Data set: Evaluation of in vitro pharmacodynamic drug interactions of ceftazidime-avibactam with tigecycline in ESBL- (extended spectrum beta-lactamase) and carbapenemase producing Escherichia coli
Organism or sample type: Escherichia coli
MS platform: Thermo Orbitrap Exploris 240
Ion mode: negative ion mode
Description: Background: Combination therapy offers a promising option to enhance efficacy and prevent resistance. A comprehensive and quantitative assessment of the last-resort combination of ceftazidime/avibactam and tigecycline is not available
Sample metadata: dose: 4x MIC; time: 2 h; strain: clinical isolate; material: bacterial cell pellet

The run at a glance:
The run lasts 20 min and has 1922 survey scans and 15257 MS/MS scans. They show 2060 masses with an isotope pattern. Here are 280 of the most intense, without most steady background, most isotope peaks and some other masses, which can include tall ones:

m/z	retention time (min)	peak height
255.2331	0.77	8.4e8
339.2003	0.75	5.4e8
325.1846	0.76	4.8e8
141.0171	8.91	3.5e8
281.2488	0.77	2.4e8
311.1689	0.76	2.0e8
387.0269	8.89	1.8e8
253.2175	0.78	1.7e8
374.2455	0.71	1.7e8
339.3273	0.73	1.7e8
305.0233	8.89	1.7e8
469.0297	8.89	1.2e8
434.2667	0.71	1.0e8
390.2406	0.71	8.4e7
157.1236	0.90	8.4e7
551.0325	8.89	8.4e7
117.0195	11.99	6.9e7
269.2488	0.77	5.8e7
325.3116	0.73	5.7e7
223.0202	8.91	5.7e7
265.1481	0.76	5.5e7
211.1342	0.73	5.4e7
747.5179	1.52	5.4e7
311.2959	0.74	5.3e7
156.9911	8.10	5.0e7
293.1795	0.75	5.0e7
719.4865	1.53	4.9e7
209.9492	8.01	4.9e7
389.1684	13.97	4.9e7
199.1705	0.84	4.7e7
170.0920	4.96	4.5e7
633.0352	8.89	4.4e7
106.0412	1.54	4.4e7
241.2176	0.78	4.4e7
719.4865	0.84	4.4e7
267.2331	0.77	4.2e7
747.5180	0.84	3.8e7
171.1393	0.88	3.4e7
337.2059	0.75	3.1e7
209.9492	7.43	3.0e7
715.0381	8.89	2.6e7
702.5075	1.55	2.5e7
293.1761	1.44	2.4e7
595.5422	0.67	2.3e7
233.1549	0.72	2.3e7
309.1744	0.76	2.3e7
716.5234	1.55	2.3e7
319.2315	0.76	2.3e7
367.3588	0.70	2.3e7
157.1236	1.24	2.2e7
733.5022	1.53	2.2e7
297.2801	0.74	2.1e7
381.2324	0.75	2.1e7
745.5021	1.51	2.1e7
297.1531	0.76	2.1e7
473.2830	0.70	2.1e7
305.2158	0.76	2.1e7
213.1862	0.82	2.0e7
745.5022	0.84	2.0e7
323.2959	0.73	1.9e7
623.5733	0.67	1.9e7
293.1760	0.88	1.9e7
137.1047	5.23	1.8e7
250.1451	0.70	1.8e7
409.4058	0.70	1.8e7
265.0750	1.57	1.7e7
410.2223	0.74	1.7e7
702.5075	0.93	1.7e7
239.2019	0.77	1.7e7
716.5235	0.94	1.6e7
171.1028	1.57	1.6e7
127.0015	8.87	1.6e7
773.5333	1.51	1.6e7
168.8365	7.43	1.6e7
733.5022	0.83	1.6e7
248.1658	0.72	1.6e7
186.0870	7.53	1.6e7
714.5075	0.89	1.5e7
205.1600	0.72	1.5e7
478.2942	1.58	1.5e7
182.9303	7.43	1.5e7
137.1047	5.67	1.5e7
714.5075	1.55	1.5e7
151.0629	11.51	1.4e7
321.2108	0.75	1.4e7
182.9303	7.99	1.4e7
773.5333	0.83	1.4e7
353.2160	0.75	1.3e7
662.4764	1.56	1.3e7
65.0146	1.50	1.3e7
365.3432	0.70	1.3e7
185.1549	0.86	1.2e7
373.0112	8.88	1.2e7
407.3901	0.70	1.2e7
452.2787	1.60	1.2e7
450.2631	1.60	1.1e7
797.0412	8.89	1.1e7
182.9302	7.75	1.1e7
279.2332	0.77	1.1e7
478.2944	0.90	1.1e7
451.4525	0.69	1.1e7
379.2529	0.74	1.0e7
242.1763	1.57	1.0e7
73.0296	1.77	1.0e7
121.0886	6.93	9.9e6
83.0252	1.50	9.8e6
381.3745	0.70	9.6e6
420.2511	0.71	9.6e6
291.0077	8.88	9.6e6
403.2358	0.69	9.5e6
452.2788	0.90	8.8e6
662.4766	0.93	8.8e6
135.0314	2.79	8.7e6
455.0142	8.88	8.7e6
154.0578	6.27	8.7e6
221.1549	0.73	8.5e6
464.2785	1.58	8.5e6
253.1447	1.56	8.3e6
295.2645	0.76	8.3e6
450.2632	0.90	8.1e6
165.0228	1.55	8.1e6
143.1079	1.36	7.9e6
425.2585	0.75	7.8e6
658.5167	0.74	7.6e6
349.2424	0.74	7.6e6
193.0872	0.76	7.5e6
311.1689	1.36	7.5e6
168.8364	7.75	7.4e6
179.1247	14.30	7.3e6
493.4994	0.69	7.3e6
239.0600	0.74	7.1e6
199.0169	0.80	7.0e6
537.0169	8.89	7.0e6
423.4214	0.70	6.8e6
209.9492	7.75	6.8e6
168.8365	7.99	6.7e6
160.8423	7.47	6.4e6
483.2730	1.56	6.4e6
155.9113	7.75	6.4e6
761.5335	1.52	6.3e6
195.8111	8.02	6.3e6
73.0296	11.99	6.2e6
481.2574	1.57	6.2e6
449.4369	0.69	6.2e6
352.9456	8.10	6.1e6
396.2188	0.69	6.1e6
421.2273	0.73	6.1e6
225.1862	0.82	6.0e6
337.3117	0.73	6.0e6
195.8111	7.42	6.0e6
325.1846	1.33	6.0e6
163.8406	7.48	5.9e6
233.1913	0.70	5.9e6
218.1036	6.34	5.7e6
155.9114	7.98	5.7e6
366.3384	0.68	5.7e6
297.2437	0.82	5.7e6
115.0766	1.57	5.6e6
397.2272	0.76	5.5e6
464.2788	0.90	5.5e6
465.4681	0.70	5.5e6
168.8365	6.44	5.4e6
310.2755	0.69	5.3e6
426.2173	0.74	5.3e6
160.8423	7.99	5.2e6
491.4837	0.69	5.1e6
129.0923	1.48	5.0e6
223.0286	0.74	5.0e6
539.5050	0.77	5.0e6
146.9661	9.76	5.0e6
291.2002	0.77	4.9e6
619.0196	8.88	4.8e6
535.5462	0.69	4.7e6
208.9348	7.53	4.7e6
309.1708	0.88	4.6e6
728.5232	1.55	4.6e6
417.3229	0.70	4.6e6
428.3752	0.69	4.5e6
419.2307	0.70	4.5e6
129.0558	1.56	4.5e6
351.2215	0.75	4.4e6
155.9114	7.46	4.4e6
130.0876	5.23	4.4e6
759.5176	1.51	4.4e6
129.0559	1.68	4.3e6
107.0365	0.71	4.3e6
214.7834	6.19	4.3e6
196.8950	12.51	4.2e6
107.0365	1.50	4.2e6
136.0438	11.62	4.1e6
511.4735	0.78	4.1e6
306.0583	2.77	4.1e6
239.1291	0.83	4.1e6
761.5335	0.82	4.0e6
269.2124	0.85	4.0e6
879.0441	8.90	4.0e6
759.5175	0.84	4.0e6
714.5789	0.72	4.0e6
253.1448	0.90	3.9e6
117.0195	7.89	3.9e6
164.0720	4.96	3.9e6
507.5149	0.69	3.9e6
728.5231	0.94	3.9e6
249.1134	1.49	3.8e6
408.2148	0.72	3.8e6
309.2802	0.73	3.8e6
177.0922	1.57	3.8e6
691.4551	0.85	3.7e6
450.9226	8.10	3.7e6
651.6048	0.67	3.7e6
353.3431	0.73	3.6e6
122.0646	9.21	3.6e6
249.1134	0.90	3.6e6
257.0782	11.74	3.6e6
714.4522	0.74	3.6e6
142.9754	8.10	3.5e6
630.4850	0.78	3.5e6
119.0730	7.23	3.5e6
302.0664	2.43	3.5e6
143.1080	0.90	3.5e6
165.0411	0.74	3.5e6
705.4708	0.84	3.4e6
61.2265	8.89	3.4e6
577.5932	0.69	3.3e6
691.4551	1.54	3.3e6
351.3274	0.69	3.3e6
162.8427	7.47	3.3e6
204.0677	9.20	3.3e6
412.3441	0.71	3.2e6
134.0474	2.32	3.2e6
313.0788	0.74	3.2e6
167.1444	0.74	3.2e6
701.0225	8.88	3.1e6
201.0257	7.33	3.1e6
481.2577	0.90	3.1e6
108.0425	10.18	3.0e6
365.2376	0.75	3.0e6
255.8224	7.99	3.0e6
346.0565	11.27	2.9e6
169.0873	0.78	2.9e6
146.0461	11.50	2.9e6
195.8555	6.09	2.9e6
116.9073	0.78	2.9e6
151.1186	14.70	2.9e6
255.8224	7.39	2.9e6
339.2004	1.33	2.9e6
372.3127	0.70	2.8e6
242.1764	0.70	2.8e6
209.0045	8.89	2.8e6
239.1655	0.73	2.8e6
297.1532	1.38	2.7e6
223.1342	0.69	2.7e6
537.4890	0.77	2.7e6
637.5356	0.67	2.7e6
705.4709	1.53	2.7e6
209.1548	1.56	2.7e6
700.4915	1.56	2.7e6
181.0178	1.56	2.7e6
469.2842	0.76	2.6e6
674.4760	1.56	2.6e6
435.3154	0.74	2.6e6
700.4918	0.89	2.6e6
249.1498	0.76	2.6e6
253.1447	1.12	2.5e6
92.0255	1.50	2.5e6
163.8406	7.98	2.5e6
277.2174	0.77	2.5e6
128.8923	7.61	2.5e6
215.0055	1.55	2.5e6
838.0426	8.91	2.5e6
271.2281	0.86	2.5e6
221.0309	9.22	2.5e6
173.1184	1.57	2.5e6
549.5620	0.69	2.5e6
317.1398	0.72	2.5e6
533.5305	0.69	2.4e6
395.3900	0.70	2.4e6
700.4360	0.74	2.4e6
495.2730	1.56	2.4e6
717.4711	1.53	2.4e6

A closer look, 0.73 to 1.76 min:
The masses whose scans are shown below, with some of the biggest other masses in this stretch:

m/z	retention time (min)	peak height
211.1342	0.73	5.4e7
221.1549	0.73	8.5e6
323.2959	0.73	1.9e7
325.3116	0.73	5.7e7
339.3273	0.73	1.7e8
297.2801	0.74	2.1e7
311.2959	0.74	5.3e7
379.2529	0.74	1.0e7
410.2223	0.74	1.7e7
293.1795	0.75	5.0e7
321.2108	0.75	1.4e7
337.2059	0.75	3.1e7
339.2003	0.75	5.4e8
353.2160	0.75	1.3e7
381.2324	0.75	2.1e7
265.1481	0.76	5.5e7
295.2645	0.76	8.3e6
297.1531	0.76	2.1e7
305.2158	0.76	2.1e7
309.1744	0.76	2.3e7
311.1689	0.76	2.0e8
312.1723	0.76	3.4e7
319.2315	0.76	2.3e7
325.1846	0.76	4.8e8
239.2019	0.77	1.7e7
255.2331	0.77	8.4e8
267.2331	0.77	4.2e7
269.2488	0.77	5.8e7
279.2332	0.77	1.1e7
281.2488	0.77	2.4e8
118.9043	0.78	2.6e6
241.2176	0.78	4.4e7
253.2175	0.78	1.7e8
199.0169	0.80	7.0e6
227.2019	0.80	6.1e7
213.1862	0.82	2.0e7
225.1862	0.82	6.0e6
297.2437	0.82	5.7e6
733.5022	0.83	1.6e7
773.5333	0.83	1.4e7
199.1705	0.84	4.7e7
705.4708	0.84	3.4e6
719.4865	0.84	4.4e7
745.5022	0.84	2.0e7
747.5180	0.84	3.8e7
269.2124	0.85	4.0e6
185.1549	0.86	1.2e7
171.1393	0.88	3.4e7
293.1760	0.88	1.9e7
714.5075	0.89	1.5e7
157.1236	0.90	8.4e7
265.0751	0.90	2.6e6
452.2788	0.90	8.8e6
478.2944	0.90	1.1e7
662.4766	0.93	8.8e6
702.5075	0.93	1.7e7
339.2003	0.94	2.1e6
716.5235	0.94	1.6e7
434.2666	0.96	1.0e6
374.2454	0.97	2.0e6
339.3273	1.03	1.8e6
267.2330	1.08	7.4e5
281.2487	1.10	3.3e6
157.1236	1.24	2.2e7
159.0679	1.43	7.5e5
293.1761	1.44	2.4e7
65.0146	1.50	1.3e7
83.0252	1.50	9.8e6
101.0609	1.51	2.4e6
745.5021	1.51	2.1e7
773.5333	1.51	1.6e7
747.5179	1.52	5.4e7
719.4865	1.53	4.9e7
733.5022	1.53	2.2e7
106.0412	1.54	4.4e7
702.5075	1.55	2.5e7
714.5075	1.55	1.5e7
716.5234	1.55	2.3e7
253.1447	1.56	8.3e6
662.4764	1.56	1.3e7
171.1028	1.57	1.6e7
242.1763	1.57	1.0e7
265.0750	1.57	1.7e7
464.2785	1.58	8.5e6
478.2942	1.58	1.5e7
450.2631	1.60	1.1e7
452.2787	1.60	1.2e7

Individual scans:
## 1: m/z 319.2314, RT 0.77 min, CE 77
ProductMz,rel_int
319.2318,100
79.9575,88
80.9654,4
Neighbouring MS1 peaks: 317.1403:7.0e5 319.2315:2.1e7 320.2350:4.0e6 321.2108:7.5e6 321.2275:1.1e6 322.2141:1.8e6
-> Likely formula C17H36O3S ([M-H]-, ion C17H35O3S-). Confidence 0.97.
Annotated peaks:
80.9654 HO3S-
319.2318 C17H35O3S- (precursor)
Chance of each structure for C17H36O3S [M-H]-:
0.10 heptadecane-1-sulfonic acid, CCCCCCCCCCCCCCCCCS(=O)(=O)O
0.90 other

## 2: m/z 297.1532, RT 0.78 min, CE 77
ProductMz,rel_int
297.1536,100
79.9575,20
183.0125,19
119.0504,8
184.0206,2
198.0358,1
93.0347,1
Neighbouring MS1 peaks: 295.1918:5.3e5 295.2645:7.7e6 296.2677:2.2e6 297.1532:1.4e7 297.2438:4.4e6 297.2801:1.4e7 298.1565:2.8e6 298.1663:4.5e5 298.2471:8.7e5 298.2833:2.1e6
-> Composition C16H25O3S-; not identified further. May be an in-source fragment. Confidence 1.00.
Annotated peaks:
93.0347 C6H5O-
119.0504 C8H7O-
183.0125 C8H7O3S-
184.0206 C8H8O3S-•
297.1536 C16H25O3S- (precursor)

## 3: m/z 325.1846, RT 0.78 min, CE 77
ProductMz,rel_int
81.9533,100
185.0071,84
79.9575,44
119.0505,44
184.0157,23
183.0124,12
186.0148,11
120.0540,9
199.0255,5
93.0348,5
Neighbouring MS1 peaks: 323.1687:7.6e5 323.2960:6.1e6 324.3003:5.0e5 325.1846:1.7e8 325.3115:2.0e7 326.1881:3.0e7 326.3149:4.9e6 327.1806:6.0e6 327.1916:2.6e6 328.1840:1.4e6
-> Likely formula C18H30O3S ([M-H]-, ion C18H29O3S-). Much of the strong signal is not assigned to this ion.

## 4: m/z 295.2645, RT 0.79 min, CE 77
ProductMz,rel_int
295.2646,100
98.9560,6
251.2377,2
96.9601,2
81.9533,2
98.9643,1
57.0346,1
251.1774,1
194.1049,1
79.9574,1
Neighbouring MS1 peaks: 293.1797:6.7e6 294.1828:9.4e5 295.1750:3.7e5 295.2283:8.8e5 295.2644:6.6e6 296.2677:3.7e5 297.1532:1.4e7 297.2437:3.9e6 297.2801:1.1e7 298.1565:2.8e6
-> Tentative composition C19H35O2-. May be an in-source fragment.

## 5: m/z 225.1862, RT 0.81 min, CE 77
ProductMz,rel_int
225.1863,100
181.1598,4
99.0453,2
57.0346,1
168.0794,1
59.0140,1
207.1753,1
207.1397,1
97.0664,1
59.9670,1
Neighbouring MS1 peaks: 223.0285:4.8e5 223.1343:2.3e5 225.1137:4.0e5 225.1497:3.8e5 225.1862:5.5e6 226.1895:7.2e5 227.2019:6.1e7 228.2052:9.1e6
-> Composition C14H25O2-; not identified further. May be an in-source fragment. Confidence 1.00.
Annotated peaks:
57.0346 C3H5O-
59.0140 C2H3O2-
97.0664 C6H9O-
99.0453 C5H7O2-
181.1598 C12H21O- (C2H4O lost)
207.1753 C14H23O- (H2O lost)
225.1863 C14H25O2- (precursor)

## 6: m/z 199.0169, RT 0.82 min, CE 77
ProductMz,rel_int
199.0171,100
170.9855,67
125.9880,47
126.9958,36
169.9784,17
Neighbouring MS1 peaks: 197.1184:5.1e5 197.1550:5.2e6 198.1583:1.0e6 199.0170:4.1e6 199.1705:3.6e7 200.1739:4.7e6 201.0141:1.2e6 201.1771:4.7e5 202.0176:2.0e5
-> Likely formula C9H9ClO3 ([M-H]-, ion C9H8ClO3-). Confidence 0.98.
Annotated peaks:
125.9880 C6H3ClO-•
126.9958 C6H4ClO- (C3H4O2 lost)
169.9784 C7H3ClO3-•
170.9855 C7H4ClO3- (C2H4 lost)
199.0171 C9H8ClO3- (precursor)

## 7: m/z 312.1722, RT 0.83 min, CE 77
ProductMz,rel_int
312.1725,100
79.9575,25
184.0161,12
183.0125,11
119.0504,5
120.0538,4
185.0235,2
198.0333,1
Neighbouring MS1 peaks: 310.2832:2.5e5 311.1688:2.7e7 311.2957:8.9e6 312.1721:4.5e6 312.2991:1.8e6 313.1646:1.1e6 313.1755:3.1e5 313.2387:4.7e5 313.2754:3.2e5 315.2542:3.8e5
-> Likely formula C17H28O3S ([M-H]-, ion C17H27O3S-). Confidence 0.93. Likely class: Benzene and substituted derivatives. What was isolated is the M+1 isotope of that ion.

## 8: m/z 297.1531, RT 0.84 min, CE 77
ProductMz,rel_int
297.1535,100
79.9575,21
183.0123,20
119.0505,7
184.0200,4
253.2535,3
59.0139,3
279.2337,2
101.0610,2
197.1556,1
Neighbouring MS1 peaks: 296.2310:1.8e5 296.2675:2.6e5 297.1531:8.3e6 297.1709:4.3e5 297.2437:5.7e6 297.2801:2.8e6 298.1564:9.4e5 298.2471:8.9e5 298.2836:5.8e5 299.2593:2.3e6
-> [M-H]- of C16H26O3S; a weak lead is 4-decan-3-ylbenzenesulfonic acid, CCCCCCCC(CC)c1ccc(S(=O)(=O)O)cc1 or something close to it. Confidence 0.50. Likely class: Benzene and substituted derivatives. The spectrum may be mixed.
Annotated peaks:
59.0139 C2H3O2-
101.0610 C5H9O2-
119.0505 C8H7O-
183.0123 C8H7O3S-
184.0200 C8H8O3S-•
197.1556 C12H21O2- (C4H4OS lost)
297.1535 C16H25O3S- (precursor)
Chance of each structure for C16H26O3S [M-H]-:
0.26 4-decan-3-ylbenzenesulfonic acid, CCCCCCCC(CC)c1ccc(S(=O)(=O)O)cc1
0.13 4-decan-5-ylbenzenesulfonic acid, CCCCCC(CCCC)c1ccc(S(=O)(=O)O)cc1
0.10 C10-LAS, CCCCCCC(CCC)c1ccc(S(=O)(=O)O)cc1
0.09 4-decan-2-ylbenzenesulfonic acid, CCCCCCCCC(C)c1ccc(S(=O)(=O)O)cc1
0.42 other

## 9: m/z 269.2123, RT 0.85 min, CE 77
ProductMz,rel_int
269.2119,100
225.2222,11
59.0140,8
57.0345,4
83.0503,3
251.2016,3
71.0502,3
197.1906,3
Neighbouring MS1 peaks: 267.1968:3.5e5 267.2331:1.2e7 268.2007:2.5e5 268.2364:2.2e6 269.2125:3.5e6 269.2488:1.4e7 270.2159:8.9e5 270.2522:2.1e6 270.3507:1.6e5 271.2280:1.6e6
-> Composition C16H29O3-; not identified further. Confidence 1.00. Likely class: Fatty Acyls. May be an in-source fragment.
Annotated peaks:
57.0345 C3H5O-
59.0140 C2H3O2-
71.0502 C4H7O-
83.0503 C5H7O-
197.1906 C13H25O- (C3H4O2 lost)
225.2222 C15H29O- (CO2 lost)
251.2016 C16H27O2- (H2O lost)
269.2119 C16H29O3- (precursor)

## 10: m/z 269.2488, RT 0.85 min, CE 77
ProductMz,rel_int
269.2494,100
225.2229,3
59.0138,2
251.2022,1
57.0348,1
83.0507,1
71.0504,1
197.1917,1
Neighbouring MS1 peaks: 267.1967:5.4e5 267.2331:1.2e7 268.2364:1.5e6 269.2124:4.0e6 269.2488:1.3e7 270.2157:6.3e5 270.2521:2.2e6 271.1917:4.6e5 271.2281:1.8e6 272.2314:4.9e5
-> Composition C17H33O2-; not identified further. Confidence 1.00. Likely class: Fatty Acyls. May be an in-source fragment.
Annotated peaks:
57.0348 C3H5O-
59.0138 C2H3O2-
71.0504 C4H7O-
83.0507 C5H7O-
197.1917 C13H25O- (C4H8O lost)
225.2229 C15H29O- (C2H4O lost)
269.2494 C17H33O2- (precursor)

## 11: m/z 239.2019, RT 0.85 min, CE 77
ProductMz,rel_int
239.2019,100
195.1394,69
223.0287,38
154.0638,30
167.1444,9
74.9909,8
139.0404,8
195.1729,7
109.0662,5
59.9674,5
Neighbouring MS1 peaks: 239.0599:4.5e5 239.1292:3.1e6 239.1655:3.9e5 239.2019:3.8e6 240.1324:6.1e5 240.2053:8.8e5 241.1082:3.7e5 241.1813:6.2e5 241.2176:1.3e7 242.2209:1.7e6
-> Formula: undetermined. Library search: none. The spectrum may be mixed.

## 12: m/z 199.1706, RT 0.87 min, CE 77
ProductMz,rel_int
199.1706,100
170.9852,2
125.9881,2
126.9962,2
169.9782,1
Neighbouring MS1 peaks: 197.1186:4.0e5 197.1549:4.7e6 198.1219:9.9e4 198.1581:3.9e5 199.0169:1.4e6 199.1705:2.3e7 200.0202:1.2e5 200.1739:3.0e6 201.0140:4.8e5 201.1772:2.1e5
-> Composition C12H23O2-; not identified further.

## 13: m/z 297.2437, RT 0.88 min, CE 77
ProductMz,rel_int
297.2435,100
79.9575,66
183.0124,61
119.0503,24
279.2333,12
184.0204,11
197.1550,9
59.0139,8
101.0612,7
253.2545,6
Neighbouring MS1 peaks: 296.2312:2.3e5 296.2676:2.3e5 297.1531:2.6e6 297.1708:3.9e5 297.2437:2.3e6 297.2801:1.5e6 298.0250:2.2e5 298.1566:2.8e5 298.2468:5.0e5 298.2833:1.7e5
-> Likely formula C18H34O3 ([M-H]-, ion C18H33O3-). The spectrum may be mixed.

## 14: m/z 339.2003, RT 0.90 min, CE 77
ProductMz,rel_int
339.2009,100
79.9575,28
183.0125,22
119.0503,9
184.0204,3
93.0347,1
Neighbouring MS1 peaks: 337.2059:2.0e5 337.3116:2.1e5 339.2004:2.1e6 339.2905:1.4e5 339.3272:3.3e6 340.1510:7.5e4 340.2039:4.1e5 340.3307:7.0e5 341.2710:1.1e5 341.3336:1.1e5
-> Likely calcium adduct ion: CaC13H35N2O3S-. Confidence 0.50. The spectrum may be mixed.

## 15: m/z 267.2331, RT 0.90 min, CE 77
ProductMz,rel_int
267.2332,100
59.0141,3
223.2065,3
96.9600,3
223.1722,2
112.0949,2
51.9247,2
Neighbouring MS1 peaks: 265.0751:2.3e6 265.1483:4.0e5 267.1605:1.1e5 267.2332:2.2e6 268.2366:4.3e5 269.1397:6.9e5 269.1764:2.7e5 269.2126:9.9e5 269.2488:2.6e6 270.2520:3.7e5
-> Composition C17H31O2-; not identified further. May be an in-source fragment.

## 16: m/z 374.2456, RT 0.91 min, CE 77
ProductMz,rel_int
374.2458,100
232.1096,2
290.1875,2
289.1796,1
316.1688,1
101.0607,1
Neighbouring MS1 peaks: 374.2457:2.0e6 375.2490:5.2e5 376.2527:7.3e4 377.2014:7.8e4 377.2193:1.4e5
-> [M-H]- of C21H33N3O3; best candidate, uncertain: CC(C)(C)C(=O)Nc1cc(NC(=O)C(C)(C)C)cc(NC(=O)C(C)(C)C)c1. Confidence 0.65. Likely class: Benzene and substituted derivatives.
Annotated peaks:
101.0607 C5H9O2-
232.1096 C12H14N3O2-
289.1796 C16H23N3O2-•
290.1875 C16H24N3O2- (C5H8O lost)
374.2458 C21H32N3O3- (precursor)
Chance of each structure for C21H33N3O3 [M-H]-:
0.65 CC(C)(C)C(=O)Nc1cc(NC(=O)C(C)(C)C)cc(NC(=O)C(C)(C)C)c1
0.03 CC(C)(C)C(=O)Nc1ccc(NC(=O)C(C)(C)C)c(NC(=O)C(C)(C)C)c1
0.32 other

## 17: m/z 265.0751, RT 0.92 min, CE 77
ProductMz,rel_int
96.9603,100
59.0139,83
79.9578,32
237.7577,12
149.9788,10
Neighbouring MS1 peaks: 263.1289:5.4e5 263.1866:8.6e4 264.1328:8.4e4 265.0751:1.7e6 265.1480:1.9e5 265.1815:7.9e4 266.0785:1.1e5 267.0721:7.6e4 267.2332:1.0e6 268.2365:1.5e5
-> Tentative composition C10H17O6S-. This scan alone may not settle the call. Confidence 0.89.
Annotated peaks:
59.0139 C2H3O2-
96.9603 HO4S-

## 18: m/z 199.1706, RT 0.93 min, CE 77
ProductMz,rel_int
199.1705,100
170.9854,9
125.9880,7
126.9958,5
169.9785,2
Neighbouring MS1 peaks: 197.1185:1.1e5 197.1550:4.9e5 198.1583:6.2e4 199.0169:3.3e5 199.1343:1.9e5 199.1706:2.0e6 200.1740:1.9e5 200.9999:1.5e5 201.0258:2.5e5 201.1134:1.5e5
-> Composition C12H23O2-; not identified further.

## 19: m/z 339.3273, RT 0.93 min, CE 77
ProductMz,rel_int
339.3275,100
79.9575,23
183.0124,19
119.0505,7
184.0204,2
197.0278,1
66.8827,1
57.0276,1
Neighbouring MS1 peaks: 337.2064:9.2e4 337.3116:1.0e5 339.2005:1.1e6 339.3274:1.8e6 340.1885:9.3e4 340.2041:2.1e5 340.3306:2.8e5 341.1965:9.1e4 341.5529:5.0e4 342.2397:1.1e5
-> Tentative composition C22H43O2-.

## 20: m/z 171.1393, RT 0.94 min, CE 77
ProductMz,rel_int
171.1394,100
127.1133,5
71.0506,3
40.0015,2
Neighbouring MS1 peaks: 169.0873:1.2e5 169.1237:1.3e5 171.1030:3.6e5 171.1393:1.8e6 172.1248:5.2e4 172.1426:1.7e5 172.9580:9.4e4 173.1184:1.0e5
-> Likely formula C10H20O2 ([M-H]-, ion C10H19O2-). Confidence 0.85.
Annotated peaks:
71.0506 C4H7O-
127.1133 C8H15O- (C2H4O lost)
171.1394 C10H19O2- (precursor)

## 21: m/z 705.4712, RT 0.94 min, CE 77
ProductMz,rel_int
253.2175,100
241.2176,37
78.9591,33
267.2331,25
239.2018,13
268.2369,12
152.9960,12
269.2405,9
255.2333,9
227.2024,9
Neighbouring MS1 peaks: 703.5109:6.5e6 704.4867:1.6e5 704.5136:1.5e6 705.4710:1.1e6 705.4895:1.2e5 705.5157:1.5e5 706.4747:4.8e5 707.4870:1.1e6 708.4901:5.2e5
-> Fragments are those of a phosphatidylglycerol (or its isomer BMP). Mass fits PG 15:0_16:1, C37H71O10P, as [M-H]-.
Annotated peaks:
78.9591 O3P-
152.9960 C3H6O5P-
227.2024 C14H27O2-
239.2018 C15H27O2-
241.2176 C15H29O2-
253.2175 C16H29O2-
255.2333 C16H31O2-
267.2331 C17H31O2-

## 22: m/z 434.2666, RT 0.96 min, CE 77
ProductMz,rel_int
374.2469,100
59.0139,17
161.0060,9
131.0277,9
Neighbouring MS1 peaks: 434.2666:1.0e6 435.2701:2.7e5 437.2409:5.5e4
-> Tentative composition C23H36N3O5-.

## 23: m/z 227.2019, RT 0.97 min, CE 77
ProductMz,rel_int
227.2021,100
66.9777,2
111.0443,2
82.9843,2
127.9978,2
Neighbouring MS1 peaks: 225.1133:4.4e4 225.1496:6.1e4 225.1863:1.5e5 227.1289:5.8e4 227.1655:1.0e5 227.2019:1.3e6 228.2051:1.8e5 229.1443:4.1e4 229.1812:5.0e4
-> Composition C14H27O2-; not identified further. May be an in-source fragment.

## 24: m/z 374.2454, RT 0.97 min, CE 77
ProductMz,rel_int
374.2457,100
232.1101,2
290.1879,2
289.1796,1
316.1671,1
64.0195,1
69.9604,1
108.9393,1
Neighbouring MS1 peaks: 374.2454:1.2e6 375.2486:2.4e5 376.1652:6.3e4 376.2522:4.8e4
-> [M-H]- of C21H33N3O3; best candidate, uncertain: CC(C)(C)C(=O)Nc1cc(NC(=O)C(C)(C)C)cc(NC(=O)C(C)(C)C)c1. Confidence 0.54.
Annotated peaks:
64.0195 C4H2N-
232.1101 C12H14N3O2-
289.1796 C16H23N3O2-•
290.1879 C16H24N3O2- (C5H8O lost)
316.1671 C17H22N3O3- (C4H10 lost)
374.2457 C21H32N3O3- (precursor)
Chance of each structure for C21H33N3O3 [M-H]-:
0.54 CC(C)(C)C(=O)Nc1cc(NC(=O)C(C)(C)C)cc(NC(=O)C(C)(C)C)c1
0.46 other

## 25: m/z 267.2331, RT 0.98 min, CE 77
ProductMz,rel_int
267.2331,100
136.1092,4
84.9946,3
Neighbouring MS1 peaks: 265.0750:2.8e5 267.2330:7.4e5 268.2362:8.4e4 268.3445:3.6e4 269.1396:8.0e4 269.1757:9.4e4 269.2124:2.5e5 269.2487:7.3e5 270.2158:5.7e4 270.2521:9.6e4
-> Tentative composition C17H31O2-. This scan alone may not settle the call.

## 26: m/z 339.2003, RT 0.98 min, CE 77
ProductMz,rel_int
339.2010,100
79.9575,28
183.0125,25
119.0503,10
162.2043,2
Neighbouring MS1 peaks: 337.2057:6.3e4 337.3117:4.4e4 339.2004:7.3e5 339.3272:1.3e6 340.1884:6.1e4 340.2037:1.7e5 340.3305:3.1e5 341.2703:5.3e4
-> Likely calcium adduct ion: CaC13H35N2O3S-. Confidence 0.50. The spectrum may be mixed.

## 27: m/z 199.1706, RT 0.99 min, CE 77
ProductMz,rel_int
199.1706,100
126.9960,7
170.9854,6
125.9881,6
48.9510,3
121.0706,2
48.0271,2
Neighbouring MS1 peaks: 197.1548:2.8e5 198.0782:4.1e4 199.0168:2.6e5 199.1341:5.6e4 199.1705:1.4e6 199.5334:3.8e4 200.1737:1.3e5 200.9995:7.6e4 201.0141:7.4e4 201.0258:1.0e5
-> Composition C12H23O2-; not identified further.

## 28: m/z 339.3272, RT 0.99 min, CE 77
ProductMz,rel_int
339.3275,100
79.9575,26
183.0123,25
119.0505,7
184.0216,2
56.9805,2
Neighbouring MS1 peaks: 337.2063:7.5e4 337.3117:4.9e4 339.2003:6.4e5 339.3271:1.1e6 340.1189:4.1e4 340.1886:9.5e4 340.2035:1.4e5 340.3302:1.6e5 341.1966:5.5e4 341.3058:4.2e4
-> Tentative composition C22H43O2-.

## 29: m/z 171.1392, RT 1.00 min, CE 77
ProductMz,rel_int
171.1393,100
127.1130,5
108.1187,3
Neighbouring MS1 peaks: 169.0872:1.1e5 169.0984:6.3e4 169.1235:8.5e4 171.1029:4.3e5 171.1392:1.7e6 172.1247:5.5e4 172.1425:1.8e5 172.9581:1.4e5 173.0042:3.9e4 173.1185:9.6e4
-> Likely formula C10H20O2 ([M-H]-, ion C10H19O2-). This scan alone may not settle the call. Confidence 0.86.
Annotated peaks:
127.1130 C8H15O- (C2H4O lost)
171.1393 C10H19O2- (precursor)

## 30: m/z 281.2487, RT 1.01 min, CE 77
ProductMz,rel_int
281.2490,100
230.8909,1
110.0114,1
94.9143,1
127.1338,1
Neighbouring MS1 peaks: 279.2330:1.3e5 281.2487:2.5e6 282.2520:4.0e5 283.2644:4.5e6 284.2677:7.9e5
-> Composition C18H33O2-; not identified further. May be an in-source fragment.

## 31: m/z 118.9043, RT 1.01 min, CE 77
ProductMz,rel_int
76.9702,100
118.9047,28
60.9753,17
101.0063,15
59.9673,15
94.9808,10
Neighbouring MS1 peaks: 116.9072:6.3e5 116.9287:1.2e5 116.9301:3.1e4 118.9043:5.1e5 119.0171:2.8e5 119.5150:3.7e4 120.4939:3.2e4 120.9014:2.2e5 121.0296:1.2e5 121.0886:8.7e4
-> Reads as inorganic or metal-containing ion. Confidence 0.80.

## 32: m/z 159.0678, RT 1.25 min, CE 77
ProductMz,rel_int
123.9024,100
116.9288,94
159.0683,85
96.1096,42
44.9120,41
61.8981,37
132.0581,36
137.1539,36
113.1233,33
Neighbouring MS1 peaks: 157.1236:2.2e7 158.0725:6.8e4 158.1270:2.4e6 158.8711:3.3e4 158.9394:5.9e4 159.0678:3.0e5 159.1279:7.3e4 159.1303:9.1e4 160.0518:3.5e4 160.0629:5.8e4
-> Composition C8H7N4-; not identified further. This scan alone may not settle the call. Much of the strong signal is not assigned to this ion.

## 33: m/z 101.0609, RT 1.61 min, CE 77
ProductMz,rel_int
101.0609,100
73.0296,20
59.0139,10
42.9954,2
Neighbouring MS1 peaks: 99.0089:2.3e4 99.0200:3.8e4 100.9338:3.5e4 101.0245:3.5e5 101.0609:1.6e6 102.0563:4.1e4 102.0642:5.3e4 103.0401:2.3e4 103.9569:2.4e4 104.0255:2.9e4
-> Likely formula C5H10O2 ([M-H]-, ion C5H9O2-). Confidence 0.97.
Annotated peaks:
59.0139 C2H3O2- (C3H6 lost)
73.0296 C3H5O2- (C2H4 lost)
101.0609 C5H9O2- (precursor)
Chance of each structure for C5H10O2 [M-H]-:
0.17 2-methylbutanoate, CCC(C)C(=O)O
0.12 Ethyl propionate, CCOC(=O)CC
0.08 2-methylcyclobutane-1,1-diol, CC1CCC1(O)O
0.08 Pivalic acid, CC(C)(C)C(=O)O
0.55 other

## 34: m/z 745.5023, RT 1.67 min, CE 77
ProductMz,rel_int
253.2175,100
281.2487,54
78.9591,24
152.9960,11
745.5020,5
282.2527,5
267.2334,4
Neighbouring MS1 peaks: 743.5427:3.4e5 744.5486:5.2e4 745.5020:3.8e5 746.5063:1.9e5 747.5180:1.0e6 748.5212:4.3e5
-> [M-H]- of PG 16:1_18:1, C40H75O10P (rule-based lipid annotation). Double-bond positions are not determined.
Annotated peaks:
78.9591 O3P-
152.9960 C3H6O5P-
253.2175 C16H29O2-
267.2334 C17H31O2-
281.2487 C18H33O2-
745.5020 C40H74O10P- (precursor)

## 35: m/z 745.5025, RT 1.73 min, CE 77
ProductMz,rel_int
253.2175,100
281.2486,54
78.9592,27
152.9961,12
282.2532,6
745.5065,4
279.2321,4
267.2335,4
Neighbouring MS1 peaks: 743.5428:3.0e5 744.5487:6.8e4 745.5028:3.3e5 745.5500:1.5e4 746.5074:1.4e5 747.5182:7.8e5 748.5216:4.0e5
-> The fragments point to phosphatidylglycerol (or its isomer BMP): PG 16:1_18:1, C40H75O10P, [M-H]-. Chain lengths come from the fragments; sn-positions and double-bond positions are open.
Annotated peaks:
78.9592 O3P-
152.9961 C3H6O5P-
253.2175 C16H29O2-
267.2335 C17H31O2-
281.2486 C18H33O2-
745.5065 C40H74O10P- (precursor)

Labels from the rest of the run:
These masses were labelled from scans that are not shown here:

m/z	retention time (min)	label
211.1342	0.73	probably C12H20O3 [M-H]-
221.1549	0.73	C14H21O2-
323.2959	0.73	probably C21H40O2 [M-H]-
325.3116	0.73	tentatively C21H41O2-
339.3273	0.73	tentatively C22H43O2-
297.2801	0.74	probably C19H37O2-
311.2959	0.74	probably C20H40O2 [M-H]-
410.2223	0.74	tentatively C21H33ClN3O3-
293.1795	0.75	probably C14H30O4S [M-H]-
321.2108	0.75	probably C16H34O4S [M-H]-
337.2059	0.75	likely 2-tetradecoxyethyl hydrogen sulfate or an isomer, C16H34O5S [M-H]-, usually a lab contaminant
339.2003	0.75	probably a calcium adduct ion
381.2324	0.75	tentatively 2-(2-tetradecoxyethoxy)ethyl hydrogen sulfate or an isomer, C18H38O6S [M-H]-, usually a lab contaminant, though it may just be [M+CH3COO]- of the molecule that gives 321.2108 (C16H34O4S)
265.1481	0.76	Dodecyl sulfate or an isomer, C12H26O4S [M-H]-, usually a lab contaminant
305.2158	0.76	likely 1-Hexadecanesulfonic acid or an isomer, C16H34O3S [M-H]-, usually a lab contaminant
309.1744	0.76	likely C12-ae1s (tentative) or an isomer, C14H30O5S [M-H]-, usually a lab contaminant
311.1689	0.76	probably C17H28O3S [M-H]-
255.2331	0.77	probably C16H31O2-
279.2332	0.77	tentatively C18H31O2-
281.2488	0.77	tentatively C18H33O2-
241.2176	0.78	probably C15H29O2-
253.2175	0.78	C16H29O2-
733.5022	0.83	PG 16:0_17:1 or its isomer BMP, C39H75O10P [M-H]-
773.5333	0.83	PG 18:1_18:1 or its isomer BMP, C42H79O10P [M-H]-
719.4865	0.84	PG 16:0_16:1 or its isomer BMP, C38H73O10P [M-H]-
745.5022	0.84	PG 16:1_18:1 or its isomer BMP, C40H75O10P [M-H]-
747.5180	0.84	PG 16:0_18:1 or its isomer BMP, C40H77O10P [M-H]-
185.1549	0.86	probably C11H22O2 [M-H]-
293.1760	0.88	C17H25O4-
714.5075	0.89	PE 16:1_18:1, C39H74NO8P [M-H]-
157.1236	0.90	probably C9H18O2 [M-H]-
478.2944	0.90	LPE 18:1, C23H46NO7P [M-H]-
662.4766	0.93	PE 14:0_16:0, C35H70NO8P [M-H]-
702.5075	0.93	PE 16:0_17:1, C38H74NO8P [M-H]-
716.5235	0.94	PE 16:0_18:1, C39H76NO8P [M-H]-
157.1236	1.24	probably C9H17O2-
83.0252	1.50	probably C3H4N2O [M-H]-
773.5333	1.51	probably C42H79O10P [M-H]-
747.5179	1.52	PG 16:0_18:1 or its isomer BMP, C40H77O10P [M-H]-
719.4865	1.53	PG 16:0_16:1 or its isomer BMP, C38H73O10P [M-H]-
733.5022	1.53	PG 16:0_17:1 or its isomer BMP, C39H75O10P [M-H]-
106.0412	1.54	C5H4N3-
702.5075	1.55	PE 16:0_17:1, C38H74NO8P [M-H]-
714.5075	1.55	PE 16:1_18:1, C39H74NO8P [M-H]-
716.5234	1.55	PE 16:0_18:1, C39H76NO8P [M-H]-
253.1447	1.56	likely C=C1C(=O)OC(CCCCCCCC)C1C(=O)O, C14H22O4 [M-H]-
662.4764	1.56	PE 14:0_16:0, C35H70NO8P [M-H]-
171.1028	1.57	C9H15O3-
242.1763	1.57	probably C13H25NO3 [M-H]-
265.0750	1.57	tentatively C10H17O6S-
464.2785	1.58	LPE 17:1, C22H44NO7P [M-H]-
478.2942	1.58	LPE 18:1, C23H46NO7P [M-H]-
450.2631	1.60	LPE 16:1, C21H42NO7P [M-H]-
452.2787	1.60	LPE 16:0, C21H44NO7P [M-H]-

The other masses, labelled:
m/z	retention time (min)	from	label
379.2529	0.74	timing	probably [M+CH3COO]- of the molecule that gives 319.2315 (C17H36O3S)
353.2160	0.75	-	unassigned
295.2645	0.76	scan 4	tentatively C19H35O2-
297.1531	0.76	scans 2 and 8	tentatively 4-decan-3-ylbenzenesulfonic acid or an isomer, C16H26O3S [M-H]- (the spectrum may be mixed), usually a lab contaminant
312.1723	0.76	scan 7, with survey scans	probably an isotope peak of 311.1689
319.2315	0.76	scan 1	probably C17H36O3S [M-H]-
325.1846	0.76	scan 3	probably C18H30O3S [M-H]- (the spectrum may be mixed)
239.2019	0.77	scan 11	unassigned
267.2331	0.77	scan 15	probably C17H31O2-
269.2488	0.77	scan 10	C17H33O2-
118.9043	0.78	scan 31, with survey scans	probably an isotope peak of 116.9073
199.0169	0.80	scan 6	probably C9H9ClO3 [M-H]-
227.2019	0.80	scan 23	probably C14H27O2-
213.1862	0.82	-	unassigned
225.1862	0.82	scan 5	C14H25O2-
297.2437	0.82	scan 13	probably C18H34O3 [M-H]- (the spectrum may be mixed)
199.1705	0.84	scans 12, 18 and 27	probably C12H23O2-
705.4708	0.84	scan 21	PG 15:0_16:1 or its isomer BMP, C37H71O10P [M-H]-
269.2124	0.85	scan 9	C16H29O3-
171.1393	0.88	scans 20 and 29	probably C10H20O2 [M-H]-
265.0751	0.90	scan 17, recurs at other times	tentatively C10H17O6S- (perhaps background, or a peak's tail)
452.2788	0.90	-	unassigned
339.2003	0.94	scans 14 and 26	probably a calcium adduct ion
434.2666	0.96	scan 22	tentatively C23H36N3O5-
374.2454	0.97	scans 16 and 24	tentatively CC(C)(C)C(=O)Nc1cc(NC(=O)C(C)(C)C)cc(NC(=O)C(C)(C)C)c1, C21H33N3O3 [M-H]-, usually a lab contaminant
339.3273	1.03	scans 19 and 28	tentatively C22H43O2-
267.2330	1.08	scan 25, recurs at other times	tentatively C17H31O2- (perhaps background, or a peak's tail)
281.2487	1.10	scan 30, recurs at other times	probably C18H33O2- (perhaps background, or a peak's tail)
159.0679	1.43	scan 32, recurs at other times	probably C8H7N4- (the spectrum may be mixed) (perhaps background, or a peak's tail)
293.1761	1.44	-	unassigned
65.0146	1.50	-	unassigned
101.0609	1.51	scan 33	probably C5H10O2 [M-H]-
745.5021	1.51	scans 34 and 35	PG 16:1_18:1 or its isomer BMP, C40H75O10P [M-H]-

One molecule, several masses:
- At 0.76 min, 2 masses probably come from one molecule, C17H36O3S: 319.2315 [M-H]- and 379.2529 [M+CH3COO]-.